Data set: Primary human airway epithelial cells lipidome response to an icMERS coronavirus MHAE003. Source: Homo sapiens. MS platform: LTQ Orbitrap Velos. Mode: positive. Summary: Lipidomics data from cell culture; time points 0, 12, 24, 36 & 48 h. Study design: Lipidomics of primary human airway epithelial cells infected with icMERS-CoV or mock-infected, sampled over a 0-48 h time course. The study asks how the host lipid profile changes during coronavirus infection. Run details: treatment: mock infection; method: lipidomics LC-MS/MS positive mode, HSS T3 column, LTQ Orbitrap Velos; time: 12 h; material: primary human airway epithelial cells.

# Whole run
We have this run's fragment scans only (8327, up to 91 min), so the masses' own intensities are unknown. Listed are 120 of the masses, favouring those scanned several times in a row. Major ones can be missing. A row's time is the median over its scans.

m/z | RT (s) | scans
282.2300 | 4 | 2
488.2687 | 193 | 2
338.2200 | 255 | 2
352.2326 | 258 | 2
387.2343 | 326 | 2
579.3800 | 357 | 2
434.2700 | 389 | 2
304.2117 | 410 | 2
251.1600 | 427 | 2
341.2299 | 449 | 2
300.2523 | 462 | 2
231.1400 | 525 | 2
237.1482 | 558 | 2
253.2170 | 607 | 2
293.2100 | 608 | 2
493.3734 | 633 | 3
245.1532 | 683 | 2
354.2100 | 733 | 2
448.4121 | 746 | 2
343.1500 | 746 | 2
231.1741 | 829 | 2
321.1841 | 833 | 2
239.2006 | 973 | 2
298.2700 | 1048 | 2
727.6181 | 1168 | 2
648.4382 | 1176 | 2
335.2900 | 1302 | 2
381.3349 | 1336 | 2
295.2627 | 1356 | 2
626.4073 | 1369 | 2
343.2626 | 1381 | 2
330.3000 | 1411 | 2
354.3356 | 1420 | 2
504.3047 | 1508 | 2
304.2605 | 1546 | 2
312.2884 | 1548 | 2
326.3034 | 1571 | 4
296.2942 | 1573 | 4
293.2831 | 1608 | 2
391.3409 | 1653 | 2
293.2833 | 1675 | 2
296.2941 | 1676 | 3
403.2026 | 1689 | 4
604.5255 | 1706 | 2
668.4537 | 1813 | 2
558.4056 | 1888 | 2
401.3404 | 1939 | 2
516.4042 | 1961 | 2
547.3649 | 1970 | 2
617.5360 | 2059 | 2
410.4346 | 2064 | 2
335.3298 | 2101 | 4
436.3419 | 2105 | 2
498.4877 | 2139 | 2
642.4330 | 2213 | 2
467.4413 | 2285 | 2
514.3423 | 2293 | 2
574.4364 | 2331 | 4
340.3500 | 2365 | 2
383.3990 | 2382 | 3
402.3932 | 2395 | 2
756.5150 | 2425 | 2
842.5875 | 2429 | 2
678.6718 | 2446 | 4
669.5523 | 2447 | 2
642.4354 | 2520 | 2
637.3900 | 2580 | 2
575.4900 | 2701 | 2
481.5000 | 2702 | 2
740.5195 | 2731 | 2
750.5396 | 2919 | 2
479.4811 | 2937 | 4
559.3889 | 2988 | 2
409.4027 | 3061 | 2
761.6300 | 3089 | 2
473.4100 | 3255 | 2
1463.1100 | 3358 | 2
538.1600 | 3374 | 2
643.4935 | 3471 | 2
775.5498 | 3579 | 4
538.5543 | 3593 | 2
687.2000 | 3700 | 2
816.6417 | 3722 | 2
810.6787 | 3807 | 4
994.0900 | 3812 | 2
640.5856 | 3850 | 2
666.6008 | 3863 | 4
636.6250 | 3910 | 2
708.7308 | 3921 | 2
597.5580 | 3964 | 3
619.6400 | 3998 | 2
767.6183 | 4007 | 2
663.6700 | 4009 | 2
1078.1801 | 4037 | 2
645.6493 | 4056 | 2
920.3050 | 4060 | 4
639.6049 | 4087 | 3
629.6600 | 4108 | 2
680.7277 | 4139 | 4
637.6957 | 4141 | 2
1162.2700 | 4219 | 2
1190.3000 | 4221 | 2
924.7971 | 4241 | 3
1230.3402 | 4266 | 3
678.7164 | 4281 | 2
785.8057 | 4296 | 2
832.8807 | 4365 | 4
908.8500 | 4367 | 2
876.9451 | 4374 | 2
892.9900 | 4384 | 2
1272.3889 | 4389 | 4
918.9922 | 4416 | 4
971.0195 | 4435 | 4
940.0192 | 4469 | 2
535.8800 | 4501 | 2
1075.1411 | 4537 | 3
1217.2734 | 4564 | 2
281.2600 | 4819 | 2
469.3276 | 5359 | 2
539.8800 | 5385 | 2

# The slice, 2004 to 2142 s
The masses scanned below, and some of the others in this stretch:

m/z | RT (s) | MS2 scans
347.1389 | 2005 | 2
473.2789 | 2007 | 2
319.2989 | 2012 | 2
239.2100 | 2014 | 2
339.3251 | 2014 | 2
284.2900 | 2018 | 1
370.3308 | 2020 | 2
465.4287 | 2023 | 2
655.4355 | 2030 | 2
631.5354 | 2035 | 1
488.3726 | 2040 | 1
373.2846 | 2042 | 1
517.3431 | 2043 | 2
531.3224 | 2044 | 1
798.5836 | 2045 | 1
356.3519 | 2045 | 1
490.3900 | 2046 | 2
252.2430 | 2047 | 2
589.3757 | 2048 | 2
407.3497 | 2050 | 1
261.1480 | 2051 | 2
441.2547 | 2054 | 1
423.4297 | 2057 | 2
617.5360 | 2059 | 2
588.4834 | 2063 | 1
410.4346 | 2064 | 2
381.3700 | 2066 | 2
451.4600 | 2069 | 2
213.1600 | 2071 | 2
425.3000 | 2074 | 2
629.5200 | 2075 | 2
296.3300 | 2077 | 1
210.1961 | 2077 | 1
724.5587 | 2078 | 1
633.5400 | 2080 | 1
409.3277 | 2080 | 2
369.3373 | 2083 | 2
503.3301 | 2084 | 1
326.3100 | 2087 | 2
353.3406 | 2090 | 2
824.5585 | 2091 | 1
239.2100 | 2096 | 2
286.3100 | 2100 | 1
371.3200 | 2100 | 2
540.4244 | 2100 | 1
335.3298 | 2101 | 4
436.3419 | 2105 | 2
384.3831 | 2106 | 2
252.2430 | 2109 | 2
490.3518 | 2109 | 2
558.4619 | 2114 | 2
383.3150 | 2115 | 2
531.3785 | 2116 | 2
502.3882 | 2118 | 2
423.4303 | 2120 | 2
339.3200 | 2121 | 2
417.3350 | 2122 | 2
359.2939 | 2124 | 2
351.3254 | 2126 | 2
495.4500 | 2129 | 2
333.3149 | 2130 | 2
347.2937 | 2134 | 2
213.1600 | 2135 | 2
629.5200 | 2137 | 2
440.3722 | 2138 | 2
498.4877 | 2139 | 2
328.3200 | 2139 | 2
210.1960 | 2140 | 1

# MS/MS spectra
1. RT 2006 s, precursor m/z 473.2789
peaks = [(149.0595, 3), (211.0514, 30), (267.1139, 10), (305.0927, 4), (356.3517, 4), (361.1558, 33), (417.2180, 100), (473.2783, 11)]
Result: Losses from the precursor: C4H8 to 417.2180. Tentative formulas, best first: C28H42O4P+ 0.19.

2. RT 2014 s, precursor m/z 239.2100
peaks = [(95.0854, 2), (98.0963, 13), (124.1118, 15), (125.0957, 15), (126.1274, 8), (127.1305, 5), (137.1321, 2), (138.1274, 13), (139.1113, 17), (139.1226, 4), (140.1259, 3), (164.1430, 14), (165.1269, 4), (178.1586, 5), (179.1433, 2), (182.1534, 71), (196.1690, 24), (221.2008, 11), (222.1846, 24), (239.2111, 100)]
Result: Ion C14H27N2O+, likely [M+H]+ of C14H26N2O; structure open. Estimated probability 0.71.
Peak formulas, by exact mass: 98.0963 = C6H12N+; 124.1118 = C8H14N+; 125.0957 = C8H13O+; 126.1274 = C8H16N+; 138.1274 = C9H16N+; 139.1113 = C9H15O+; 139.1226 = C8H15N2+; 164.1430 = C11H18N+ (C3H9NO lost); 165.1269 = C11H17O+ (C3H10N2 lost); 178.1586 = C12H20N+ (C2H7NO lost); 182.1534 = C11H20NO+ (C3H7N lost); 196.1690 = C12H22NO+ (C2H5N lost); 221.2008 = C14H25N2+ (H2O lost); 222.1846 = C14H24NO+ (NH3 lost); 239.2111 = precursor

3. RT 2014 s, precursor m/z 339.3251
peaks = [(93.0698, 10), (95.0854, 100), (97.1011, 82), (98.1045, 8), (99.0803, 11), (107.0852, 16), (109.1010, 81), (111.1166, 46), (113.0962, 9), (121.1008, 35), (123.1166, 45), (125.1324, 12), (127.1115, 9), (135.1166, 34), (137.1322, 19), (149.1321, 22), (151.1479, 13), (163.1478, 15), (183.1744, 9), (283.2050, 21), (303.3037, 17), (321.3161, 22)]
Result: Ion C22H43O2+, likely [M+H]+ of C22H42O2; structure open. Estimated probability 0.93.
Peak formulas, by exact mass: 93.0698 = C7H9+; 95.0854 = C7H11+; 97.1011 = C7H13+; 99.0803 = C6H11O+; 107.0852 = C8H11+; 109.1010 = C8H13+; 111.1166 = C8H15+; 113.0962 = C7H13O+; 121.1008 = C9H13+; 123.1166 = C9H15+; 125.1324 = C9H17+; 127.1115 = C8H15O+; 135.1166 = C10H15+; 137.1322 = C10H17+; 149.1321 = C11H17+; 151.1479 = C11H19+; 163.1478 = C12H19+; 183.1744 = C12H23O+; 303.3037 = C22H39+ (2 H2O lost); 321.3161 = C22H41O+ (H2O lost)

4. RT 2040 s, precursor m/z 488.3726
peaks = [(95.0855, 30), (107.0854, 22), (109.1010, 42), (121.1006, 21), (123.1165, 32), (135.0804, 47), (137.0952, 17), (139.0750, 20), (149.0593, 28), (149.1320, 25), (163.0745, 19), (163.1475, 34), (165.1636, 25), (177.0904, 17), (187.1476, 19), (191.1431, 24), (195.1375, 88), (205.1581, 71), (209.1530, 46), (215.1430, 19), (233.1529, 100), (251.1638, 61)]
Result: Ion C30H50NO4+, likely [M+NH4]+ of C30H46O4; structure open. Estimated probability 0.96.
Peak formulas, by exact mass: 95.0855 = C7H11+; 107.0854 = C8H11+; 109.1010 = C8H13+; 121.1006 = C9H13+; 123.1165 = C9H15+; 135.0804 = C9H11O+; 137.0952 = C9H13O+; 139.0750 = C8H11O2+; 149.0593 = C9H9O2+; 149.1320 = C11H17+; 163.0745 = C10H11O2+; 163.1475 = C12H19+; 165.1636 = C12H21+; 177.0904 = C11H13O2+; 187.1476 = C14H19+; 191.1431 = C13H19O+; 195.1375 = C12H19O2+; 205.1581 = C14H21O+; 209.1530 = C13H21O2+; 215.1430 = C15H19O+; 233.1529 = C15H21O2+; 251.1638 = C15H23O3+

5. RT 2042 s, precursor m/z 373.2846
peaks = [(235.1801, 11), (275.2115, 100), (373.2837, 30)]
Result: Ion C23H37N2O2+, likely [M+H]+ of C23H36N2O2; structure open. Estimated probability 0.91.
Peak formulas, by exact mass: 235.1801 = C14H23N2O+; 275.2115 = C17H27N2O+ (C6H10O lost); 373.2837 = precursor

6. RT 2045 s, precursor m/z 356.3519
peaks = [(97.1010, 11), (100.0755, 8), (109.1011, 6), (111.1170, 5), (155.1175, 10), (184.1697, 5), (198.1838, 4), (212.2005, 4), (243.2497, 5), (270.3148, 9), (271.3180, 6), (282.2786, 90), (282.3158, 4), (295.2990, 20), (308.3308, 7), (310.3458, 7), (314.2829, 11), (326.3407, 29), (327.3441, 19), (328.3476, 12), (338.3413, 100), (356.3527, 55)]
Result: Ion C22H46NO2+, likely [M+H]+ of C22H45NO2; structure open. Estimated probability 0.95.
Possible structures for C22H45NO2 [M+H]+ (probability): Arachidoyl Ethanolamide, CCCCCCCCCCCCCCCCCCCC(=O)NCCO: 8%; 1-[1-hydroxyethyl-[(Z)-octadec-9-enyl]amino]ethanol, CCCCCCCCC=CCCCCCCCCN(C(C)O)C(C)O: 4%; not listed: 88%
Peak formulas, by exact mass: 97.1010 = C7H13+; 100.0755 = C5H10NO+; 109.1011 = C8H13+; 111.1170 = C8H15+; 184.1697 = C11H22NO+; 198.1838 = C12H24NO+; 212.2005 = C13H26NO+; 270.3148 = C18H40N+ (C4H6O2 lost); 282.2786 = C18H36NO+ (C4H10O lost); 295.2990 = C20H39O+ (C2H7NO lost); 308.3308 = C21H42N+ (CH4O2 lost); 310.3458 = C21H44N+ (CH2O2 lost); 326.3407 = C21H44NO+ (CH2O lost); 338.3413 = C22H44NO+ (H2O lost); 356.3527 = precursor

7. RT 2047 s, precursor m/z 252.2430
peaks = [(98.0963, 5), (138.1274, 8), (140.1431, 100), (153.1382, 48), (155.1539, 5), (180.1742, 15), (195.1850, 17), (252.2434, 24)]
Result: Ion C15H30N3+, likely [M+H]+ of C15H29N3; structure open. Estimated probability 0.98.
Peak formulas, by exact mass: 98.0963 = C6H12N+; 138.1274 = C9H16N+; 140.1431 = C9H18N+; 153.1382 = C9H17N2+ (C6H13N lost); 155.1539 = C9H19N2+ (C6H11N lost); 180.1742 = C12H22N+ (C3H8N2 lost); 195.1850 = C12H23N2+ (C3H7N lost); 252.2434 = precursor

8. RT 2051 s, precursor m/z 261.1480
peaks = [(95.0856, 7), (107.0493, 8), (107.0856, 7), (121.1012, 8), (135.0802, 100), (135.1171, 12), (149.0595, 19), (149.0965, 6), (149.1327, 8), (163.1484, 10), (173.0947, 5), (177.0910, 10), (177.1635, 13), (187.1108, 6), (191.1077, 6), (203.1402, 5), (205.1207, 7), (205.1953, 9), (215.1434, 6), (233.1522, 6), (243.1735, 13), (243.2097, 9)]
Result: Ion formula C16H21O3+; adduct and structure open. Estimated probability 0.99.
Peak formulas, by exact mass: 95.0856 = C7H11+; 107.0493 = C7H7O+; 107.0856 = C8H11+; 121.1012 = C9H13+; 135.0802 = C9H11O+; 135.1171 = C10H15+; 149.0595 = C9H9O2+; 149.0965 = C10H13O+; 149.1327 = C11H17+; 163.1484 = C12H19+ (C4H2O3 lost); 173.0947 = C12H13O+ (C4H8O2 lost); 177.0910 = C11H13O2+ (C5H8O lost); 177.1635 = C13H21+ (C3O3 lost); 187.1108 = C13H15O+ (C3H6O2 lost); 205.1207 = C13H17O2+ (C3H4O lost); 215.1434 = C15H19O+ (CH2O2 lost); 233.1522 = C15H21O2+ (CO lost)

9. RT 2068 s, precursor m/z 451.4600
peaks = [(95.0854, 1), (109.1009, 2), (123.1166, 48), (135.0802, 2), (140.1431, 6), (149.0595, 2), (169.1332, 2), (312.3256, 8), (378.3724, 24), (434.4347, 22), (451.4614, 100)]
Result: Ion C29H59N2O+, likely [M+H]+ of C29H58N2O; structure open. Estimated probability 0.89.
Possible structures for C29H58N2O [M+H]+ (probability): CCCCCCCCCCCCCCCCCCCC(=O)NC1CC(C)(C)NC(C)(C)C1 (in silico): 19%; not listed: 81%
Peak formulas, by exact mass: 123.1166 = C9H15+; 140.1431 = C9H18N+; 312.3256 = C20H42NO+; 378.3724 = C25H48NO+ (C4H11N lost); 434.4347 = C29H56NO+ (NH3 lost); 451.4614 = precursor

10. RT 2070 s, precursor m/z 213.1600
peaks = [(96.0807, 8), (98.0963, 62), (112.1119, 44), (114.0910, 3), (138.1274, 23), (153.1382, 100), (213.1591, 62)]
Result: Ion C11H21N2O2+, likely [M+H]+ of C11H20N2O2; structure open. Estimated probability 0.90.
Peak formulas, by exact mass: 96.0807 = C6H10N+; 98.0963 = C6H12N+; 112.1119 = C7H14N+; 138.1274 = C9H16N+ (C2H5NO2 lost); 153.1382 = C9H17N2+ (C2H4O2 lost); 213.1591 = precursor

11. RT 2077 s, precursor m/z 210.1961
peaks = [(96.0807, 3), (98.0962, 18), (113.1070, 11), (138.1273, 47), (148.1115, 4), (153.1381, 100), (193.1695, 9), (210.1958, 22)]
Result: Ion C12H24N3+, likely [M+H]+ of C12H23N3; structure open. Estimated probability 0.85.
Peak formulas, by exact mass: 98.0962 = C6H12N+; 113.1070 = C6H13N2+ (C6H11N lost); 138.1273 = C9H16N+ (C3H8N2 lost); 153.1381 = C9H17N2+ (C3H7N lost); 193.1695 = C12H21N2+ (NH3 lost); 210.1958 = precursor

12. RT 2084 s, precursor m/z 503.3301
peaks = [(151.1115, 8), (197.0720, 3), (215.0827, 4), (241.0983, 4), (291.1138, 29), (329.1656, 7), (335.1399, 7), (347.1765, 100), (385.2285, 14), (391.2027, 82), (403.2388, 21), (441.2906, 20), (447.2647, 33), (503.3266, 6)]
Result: Ion C30H48O4P+, likely [M+H]+ of C30H47O4P; structure open. Estimated probability 0.96. Likely class: Benzene and substituted derivatives.
Possible structures for C30H47O4P [M+H]+ (probability): bis(2,4-ditert-butylphenyl) 2-hydroxyethyl phosphite, CC(C)(C)c1ccc(OP(OCCO)Oc2ccc(C(C)(C)C)cc2C(C)(C)C)c(C(C)(C)C)c1: 42%; not listed: 58%
Peak formulas, by exact mass: 151.1115 = C10H15O+; 215.0827 = C10H16O3P+; 241.0983 = C12H18O3P+; 291.1138 = C16H20O3P+; 335.1399 = C18H24O4P+; 347.1765 = C20H28O3P+; 391.2027 = C22H32O4P+; 403.2388 = C24H36O3P+; 447.2647 = C26H40O4P+ (C4H8 lost); 503.3266 = precursor

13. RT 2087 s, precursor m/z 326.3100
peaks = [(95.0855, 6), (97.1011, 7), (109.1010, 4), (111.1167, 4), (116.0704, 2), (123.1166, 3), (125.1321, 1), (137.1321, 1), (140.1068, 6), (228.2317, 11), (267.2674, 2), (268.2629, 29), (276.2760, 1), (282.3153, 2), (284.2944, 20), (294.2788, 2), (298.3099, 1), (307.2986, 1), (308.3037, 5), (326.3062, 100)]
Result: Small ions: 123.1166 C9H15+, 116.0704 C5H10NO2+, 111.1167 C8H15+, 109.1010 C8H13+, 97.1011 C7H13+, 95.0855 C7H11+.

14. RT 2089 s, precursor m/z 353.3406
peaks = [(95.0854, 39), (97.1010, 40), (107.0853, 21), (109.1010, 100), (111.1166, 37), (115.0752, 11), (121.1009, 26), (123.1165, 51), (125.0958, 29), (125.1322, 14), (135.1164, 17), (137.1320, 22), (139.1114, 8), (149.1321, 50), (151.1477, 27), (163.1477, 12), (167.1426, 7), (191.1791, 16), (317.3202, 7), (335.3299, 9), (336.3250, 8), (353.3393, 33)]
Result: Ion C23H45O2+, likely [M+H]+ of C23H44O2; structure open. Estimated probability 0.91.
Peak formulas, by exact mass: 95.0854 = C7H11+; 97.1010 = C7H13+; 107.0853 = C8H11+; 109.1010 = C8H13+; 111.1166 = C8H15+; 115.0752 = C6H11O2+; 121.1009 = C9H13+; 123.1165 = C9H15+; 125.0958 = C8H13O+; 125.1322 = C9H17+; 135.1164 = C10H15+; 137.1320 = C10H17+; 139.1114 = C9H15O+; 149.1321 = C11H17+; 151.1477 = C11H19+; 163.1477 = C12H19+; 167.1426 = C11H19O+; 191.1791 = C14H23+; 317.3202 = C23H41+ (2 H2O lost); 335.3299 = C23H43O+ (H2O lost); 353.3393 = precursor

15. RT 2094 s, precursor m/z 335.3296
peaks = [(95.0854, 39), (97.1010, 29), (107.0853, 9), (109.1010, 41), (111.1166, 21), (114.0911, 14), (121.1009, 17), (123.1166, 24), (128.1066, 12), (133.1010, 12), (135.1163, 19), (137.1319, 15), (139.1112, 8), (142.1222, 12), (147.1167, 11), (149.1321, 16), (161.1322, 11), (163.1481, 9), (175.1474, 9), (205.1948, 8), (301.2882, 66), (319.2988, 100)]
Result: Ion formula C23H43O+; adduct and structure open. Another ion of the same compound would help confirm this. Estimated probability 0.92.
Peak formulas, by exact mass: 95.0854 = C7H11+; 97.1010 = C7H13+; 107.0853 = C8H11+; 109.1010 = C8H13+; 111.1166 = C8H15+; 121.1009 = C9H13+; 123.1166 = C9H15+; 133.1010 = C10H13+; 135.1163 = C10H15+; 137.1319 = C10H17+; 139.1112 = C9H15O+; 147.1167 = C11H15+; 149.1321 = C11H17+; 161.1322 = C12H17+; 163.1481 = C12H19+; 175.1474 = C13H19+; 205.1948 = C15H25+; 301.2882 = C22H37+; 319.2988 = C22H39O+ (CH4 lost)

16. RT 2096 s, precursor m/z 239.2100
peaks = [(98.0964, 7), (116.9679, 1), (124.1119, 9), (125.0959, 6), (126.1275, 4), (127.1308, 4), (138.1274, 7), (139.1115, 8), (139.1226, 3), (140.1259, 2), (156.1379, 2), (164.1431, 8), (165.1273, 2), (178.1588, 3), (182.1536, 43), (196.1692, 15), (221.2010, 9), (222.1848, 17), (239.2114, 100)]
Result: Ion formula C14H27N2O+; adduct and structure open. Estimated probability 0.95.
Peak formulas, by exact mass: 98.0964 = C6H12N+; 124.1119 = C8H14N+; 125.0959 = C8H13O+; 126.1275 = C8H16N+; 138.1274 = C9H16N+; 139.1115 = C9H15O+; 139.1226 = C8H15N2+; 164.1431 = C11H18N+ (C3H9NO lost); 178.1588 = C12H20N+ (C2H7NO lost); 182.1536 = C11H20NO+ (C3H7N lost); 196.1692 = C12H22NO+ (C2H5N lost); 221.2010 = C14H25N2+ (H2O lost); 222.1848 = C14H24NO+ (NH3 lost); 239.2114 = precursor

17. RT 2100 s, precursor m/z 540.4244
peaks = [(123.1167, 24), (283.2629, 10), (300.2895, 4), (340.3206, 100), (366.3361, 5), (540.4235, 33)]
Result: Ion C31H58NO6+, likely [M+H]+ of C31H57NO6; structure open. Estimated probability 0.92.
Possible structures for C31H57NO6 [M+H]+ (probability): CCCCCCCCCCCCCCCC(=O)OCCN1C(C)(C)CC(OC(=O)CCC(=O)O)CC1(C)C (in silico): 22%; not listed: 78%
Peak formulas, by exact mass: 123.1167 = C9H15+; 283.2629 = C18H35O2+; 300.2895 = C18H38NO2+; 340.3206 = C21H42NO2+; 366.3361 = C23H44NO2+; 540.4235 = precursor

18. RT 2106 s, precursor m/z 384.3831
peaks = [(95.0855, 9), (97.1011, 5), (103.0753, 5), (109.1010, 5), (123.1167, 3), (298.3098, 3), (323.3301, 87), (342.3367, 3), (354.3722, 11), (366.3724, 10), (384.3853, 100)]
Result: Ion formula probably C24H50NO2+. Estimated probability 0.79.
Peak formulas, by exact mass: 95.0855 = C7H11+; 97.1011 = C7H13+; 103.0753 = C5H11O2+; 109.1010 = C8H13+; 323.3301 = C22H43O+ (C2H7NO lost); 354.3722 = C23H48NO+ (CH2O lost); 366.3724 = C24H48NO+ (H2O lost); 384.3853 = precursor

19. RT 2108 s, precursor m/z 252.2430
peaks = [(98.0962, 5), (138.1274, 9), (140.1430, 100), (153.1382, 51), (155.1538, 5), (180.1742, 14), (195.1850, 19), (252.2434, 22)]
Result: Ion C15H30N3+, likely [M+H]+ of C15H29N3; structure open. Estimated probability 0.98.
Peak formulas, by exact mass: 98.0962 = C6H12N+; 138.1274 = C9H16N+; 140.1430 = C9H18N+; 153.1382 = C9H17N2+ (C6H13N lost); 155.1538 = C9H19N2+ (C6H11N lost); 180.1742 = C12H22N+ (C3H8N2 lost); 195.1850 = C12H23N2+ (C3H7N lost); 252.2434 = precursor

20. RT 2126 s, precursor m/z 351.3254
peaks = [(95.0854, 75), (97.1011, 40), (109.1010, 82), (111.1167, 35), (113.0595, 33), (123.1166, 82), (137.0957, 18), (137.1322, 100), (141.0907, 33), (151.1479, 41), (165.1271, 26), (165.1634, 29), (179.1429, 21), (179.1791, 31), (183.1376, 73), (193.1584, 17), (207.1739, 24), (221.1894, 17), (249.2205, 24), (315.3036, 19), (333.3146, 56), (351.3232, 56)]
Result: Ion formula C23H43O2+; adduct and structure open. Estimated probability 0.98.
Peak formulas, by exact mass: 95.0854 = C7H11+; 97.1011 = C7H13+; 109.1010 = C8H13+; 111.1167 = C8H15+; 113.0595 = C6H9O2+; 123.1166 = C9H15+; 137.0957 = C9H13O+; 137.1322 = C10H17+; 141.0907 = C8H13O2+; 151.1479 = C11H19+; 165.1271 = C11H17O+; 165.1634 = C12H21+; 179.1429 = C12H19O+; 179.1791 = C13H23+; 183.1376 = C11H19O2+; 193.1584 = C13H21O+; 207.1739 = C14H23O+; 221.1894 = C15H25O+; 249.2205 = C17H29O+; 315.3036 = C23H39+ (2 H2O lost); 333.3146 = C23H41O+ (H2O lost); 351.3232 = precursor

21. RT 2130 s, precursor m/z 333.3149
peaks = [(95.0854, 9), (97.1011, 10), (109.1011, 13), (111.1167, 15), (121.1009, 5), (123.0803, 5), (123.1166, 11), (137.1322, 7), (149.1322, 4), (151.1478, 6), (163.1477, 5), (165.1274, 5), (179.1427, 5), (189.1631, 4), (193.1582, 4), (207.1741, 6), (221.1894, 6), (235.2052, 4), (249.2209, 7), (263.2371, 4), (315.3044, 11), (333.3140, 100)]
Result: Ion formula C23H41O+; adduct and structure open. Estimated probability 0.99.
Peak formulas, by exact mass: 95.0854 = C7H11+; 97.1011 = C7H13+; 109.1011 = C8H13+; 111.1167 = C8H15+; 121.1009 = C9H13+; 123.0803 = C8H11O+; 123.1166 = C9H15+; 137.1322 = C10H17+; 149.1322 = C11H17+; 151.1478 = C11H19+; 163.1477 = C12H19+; 165.1274 = C11H17O+; 179.1427 = C12H19O+; 189.1631 = C14H21+; 193.1582 = C13H21O+; 207.1741 = C14H23O+; 221.1894 = C15H25O+; 235.2052 = C16H27O+ (C7H14 lost); 249.2209 = C17H29O+ (C6H12 lost); 263.2371 = C18H31O+ (C5H10 lost); 315.3044 = C23H39+ (H2O lost); 333.3140 = precursor

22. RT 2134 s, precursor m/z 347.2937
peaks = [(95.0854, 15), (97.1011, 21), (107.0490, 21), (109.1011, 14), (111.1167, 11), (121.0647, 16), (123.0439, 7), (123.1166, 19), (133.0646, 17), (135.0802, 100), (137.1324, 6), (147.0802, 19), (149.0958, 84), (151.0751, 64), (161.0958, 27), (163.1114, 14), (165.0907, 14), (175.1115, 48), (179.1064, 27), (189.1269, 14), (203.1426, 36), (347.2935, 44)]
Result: Ion formula C23H39O2+; adduct and structure open. Estimated probability 0.93.
Peak formulas, by exact mass: 95.0854 = C7H11+; 97.1011 = C7H13+; 107.0490 = C7H7O+; 109.1011 = C8H13+; 111.1167 = C8H15+; 121.0647 = C8H9O+; 123.0439 = C7H7O2+; 123.1166 = C9H15+; 133.0646 = C9H9O+; 135.0802 = C9H11O+; 137.1324 = C10H17+; 147.0802 = C10H11O+; 149.0958 = C10H13O+; 151.0751 = C9H11O2+; 161.0958 = C11H13O+; 163.1114 = C11H15O+; 165.0907 = C10H13O2+; 175.1115 = C12H15O+; 179.1064 = C11H15O2+; 189.1269 = C13H17O+; 203.1426 = C14H19O+; 347.2935 = precursor

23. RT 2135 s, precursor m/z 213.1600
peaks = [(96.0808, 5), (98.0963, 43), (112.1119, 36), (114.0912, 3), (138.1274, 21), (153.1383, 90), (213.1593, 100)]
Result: Ion C11H21N2O2+, likely [M+H]+ of C11H20N2O2; structure open. Estimated probability 0.90.
Peak formulas, by exact mass: 96.0808 = C6H10N+; 98.0963 = C6H12N+; 112.1119 = C7H14N+; 138.1274 = C9H16N+ (C2H5NO2 lost); 153.1383 = C9H17N2+ (C2H4O2 lost); 213.1593 = precursor

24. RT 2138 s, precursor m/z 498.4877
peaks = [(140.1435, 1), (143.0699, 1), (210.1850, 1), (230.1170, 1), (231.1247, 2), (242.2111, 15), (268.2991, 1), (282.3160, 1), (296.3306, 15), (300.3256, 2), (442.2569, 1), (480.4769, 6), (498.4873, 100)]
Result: Ion C31H64NO3+, likely [M+H]+ of C31H63NO3; structure open. Estimated probability 0.87. Likely class: Fatty Acyls.
Peak formulas, by exact mass: 140.1435 = C9H18N+; 143.0699 = C7H11O3+; 210.1850 = C13H24NO+; 242.2111 = C14H28NO2+; 268.2991 = C18H38N+; 282.3160 = C19H40N+; 296.3306 = C20H42N+; 300.3256 = C19H42NO+; 480.4769 = C31H62NO2+ (H2O lost); 498.4873 = precursor

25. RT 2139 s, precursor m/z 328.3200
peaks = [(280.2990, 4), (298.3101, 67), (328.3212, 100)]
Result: Ion C20H42NO2+, likely [M+H]+ of C20H41NO2; structure open. Estimated probability 0.90.
Possible structures for C20H41NO2 [M+H]+ (probability): NAE 18:0, CCCCCCCCCCCCCCCCCC(=O)NCCO: 24%; N,N-Dimethylsphingosine, CCCCCCCCCCCCCC=CC(O)C(CO)N(C)C: 3%; not listed: 73%
Peak formulas, by exact mass: 280.2990 = C19H38N+ (CH4O2 lost); 298.3101 = C19H40NO+ (CH2O lost); 328.3212 = precursor

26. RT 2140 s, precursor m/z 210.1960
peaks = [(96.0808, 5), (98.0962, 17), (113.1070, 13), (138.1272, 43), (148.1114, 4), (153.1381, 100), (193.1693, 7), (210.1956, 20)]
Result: Ion C12H24N3+, likely [M+H]+ of C12H23N3; structure open. Estimated probability 0.85.
Peak formulas, by exact mass: 96.0808 = C6H10N+; 98.0962 = C6H12N+; 113.1070 = C6H13N2+ (C6H11N lost); 138.1272 = C9H16N+ (C3H8N2 lost); 153.1381 = C9H17N2+ (C3H7N lost); 193.1693 = C12H21N2+ (NH3 lost); 210.1956 = precursor

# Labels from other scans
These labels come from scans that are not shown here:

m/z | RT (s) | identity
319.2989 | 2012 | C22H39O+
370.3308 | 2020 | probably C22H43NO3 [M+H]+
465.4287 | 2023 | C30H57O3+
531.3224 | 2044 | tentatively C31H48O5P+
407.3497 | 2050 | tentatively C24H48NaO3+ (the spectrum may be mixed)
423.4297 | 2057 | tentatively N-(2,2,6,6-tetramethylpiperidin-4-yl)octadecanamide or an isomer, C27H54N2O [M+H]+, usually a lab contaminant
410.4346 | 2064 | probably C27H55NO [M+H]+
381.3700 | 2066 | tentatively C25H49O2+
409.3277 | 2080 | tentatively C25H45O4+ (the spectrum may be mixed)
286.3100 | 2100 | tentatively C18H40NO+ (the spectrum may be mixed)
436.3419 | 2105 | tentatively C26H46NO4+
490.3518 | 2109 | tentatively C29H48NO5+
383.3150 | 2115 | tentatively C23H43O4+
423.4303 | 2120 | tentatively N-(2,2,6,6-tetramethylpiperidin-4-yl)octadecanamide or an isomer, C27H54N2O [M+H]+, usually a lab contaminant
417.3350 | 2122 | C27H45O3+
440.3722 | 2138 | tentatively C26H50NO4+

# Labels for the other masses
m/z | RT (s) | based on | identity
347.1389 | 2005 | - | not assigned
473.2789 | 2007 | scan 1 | not assigned
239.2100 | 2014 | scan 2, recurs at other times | probably C14H26N2O [M+H]+ (perhaps background, or a peak's tail)
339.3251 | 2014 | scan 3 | probably C22H42O2 [M+H]+
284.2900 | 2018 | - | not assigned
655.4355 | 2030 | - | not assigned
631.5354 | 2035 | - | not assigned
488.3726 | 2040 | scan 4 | probably C30H46O4 [M+NH4]+
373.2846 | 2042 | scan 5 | probably C23H36N2O2 [M+H]+
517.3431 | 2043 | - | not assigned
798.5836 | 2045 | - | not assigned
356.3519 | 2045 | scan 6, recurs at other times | probably C22H45NO2 [M+H]+ (perhaps background, or a peak's tail)
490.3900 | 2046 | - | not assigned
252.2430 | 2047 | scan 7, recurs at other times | probably C15H29N3 [M+H]+ (perhaps background, or a peak's tail)
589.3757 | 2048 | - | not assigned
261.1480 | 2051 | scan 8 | C16H21O3+
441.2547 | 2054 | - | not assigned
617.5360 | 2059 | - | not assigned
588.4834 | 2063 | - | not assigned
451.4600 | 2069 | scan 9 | probably C29H58N2O [M+H]+
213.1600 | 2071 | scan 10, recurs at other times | probably C11H20N2O2 [M+H]+ (perhaps background, or a peak's tail)
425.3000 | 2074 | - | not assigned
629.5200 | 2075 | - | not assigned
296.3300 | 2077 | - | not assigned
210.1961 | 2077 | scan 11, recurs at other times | probably C12H23N3 [M+H]+ (perhaps background, or a peak's tail)
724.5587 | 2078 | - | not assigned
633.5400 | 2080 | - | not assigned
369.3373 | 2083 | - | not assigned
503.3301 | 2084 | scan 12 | probably C30H47O4P [M+H]+
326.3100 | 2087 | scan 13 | not assigned
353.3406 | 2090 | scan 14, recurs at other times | probably C23H44O2 [M+H]+ (perhaps background, or a peak's tail)
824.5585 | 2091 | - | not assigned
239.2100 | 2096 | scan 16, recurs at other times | C14H27N2O+ (perhaps background, or a peak's tail)
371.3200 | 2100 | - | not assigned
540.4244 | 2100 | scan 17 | probably C31H57NO6 [M+H]+
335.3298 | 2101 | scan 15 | probably C23H43O+
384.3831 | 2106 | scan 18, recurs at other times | tentatively C24H50NO2+ (perhaps background, or a peak's tail)
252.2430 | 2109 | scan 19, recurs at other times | probably C15H29N3 [M+H]+ (perhaps background, or a peak's tail)
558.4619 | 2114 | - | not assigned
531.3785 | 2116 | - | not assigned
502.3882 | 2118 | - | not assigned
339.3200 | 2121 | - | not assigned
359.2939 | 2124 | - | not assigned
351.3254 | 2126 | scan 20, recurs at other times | C23H43O2+ (perhaps background, or a peak's tail)
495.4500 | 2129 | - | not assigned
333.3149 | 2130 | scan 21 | C23H41O+
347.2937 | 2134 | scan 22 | C23H39O2+
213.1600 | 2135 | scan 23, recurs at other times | probably C11H20N2O2 [M+H]+ (perhaps background, or a peak's tail)
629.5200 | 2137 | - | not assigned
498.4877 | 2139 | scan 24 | probably C31H63NO3 [M+H]+
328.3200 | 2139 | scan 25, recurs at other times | probably C20H41NO2 [M+H]+ (perhaps background, or a peak's tail)
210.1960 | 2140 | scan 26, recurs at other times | probably C12H23N3 [M+H]+ (perhaps background, or a peak's tail)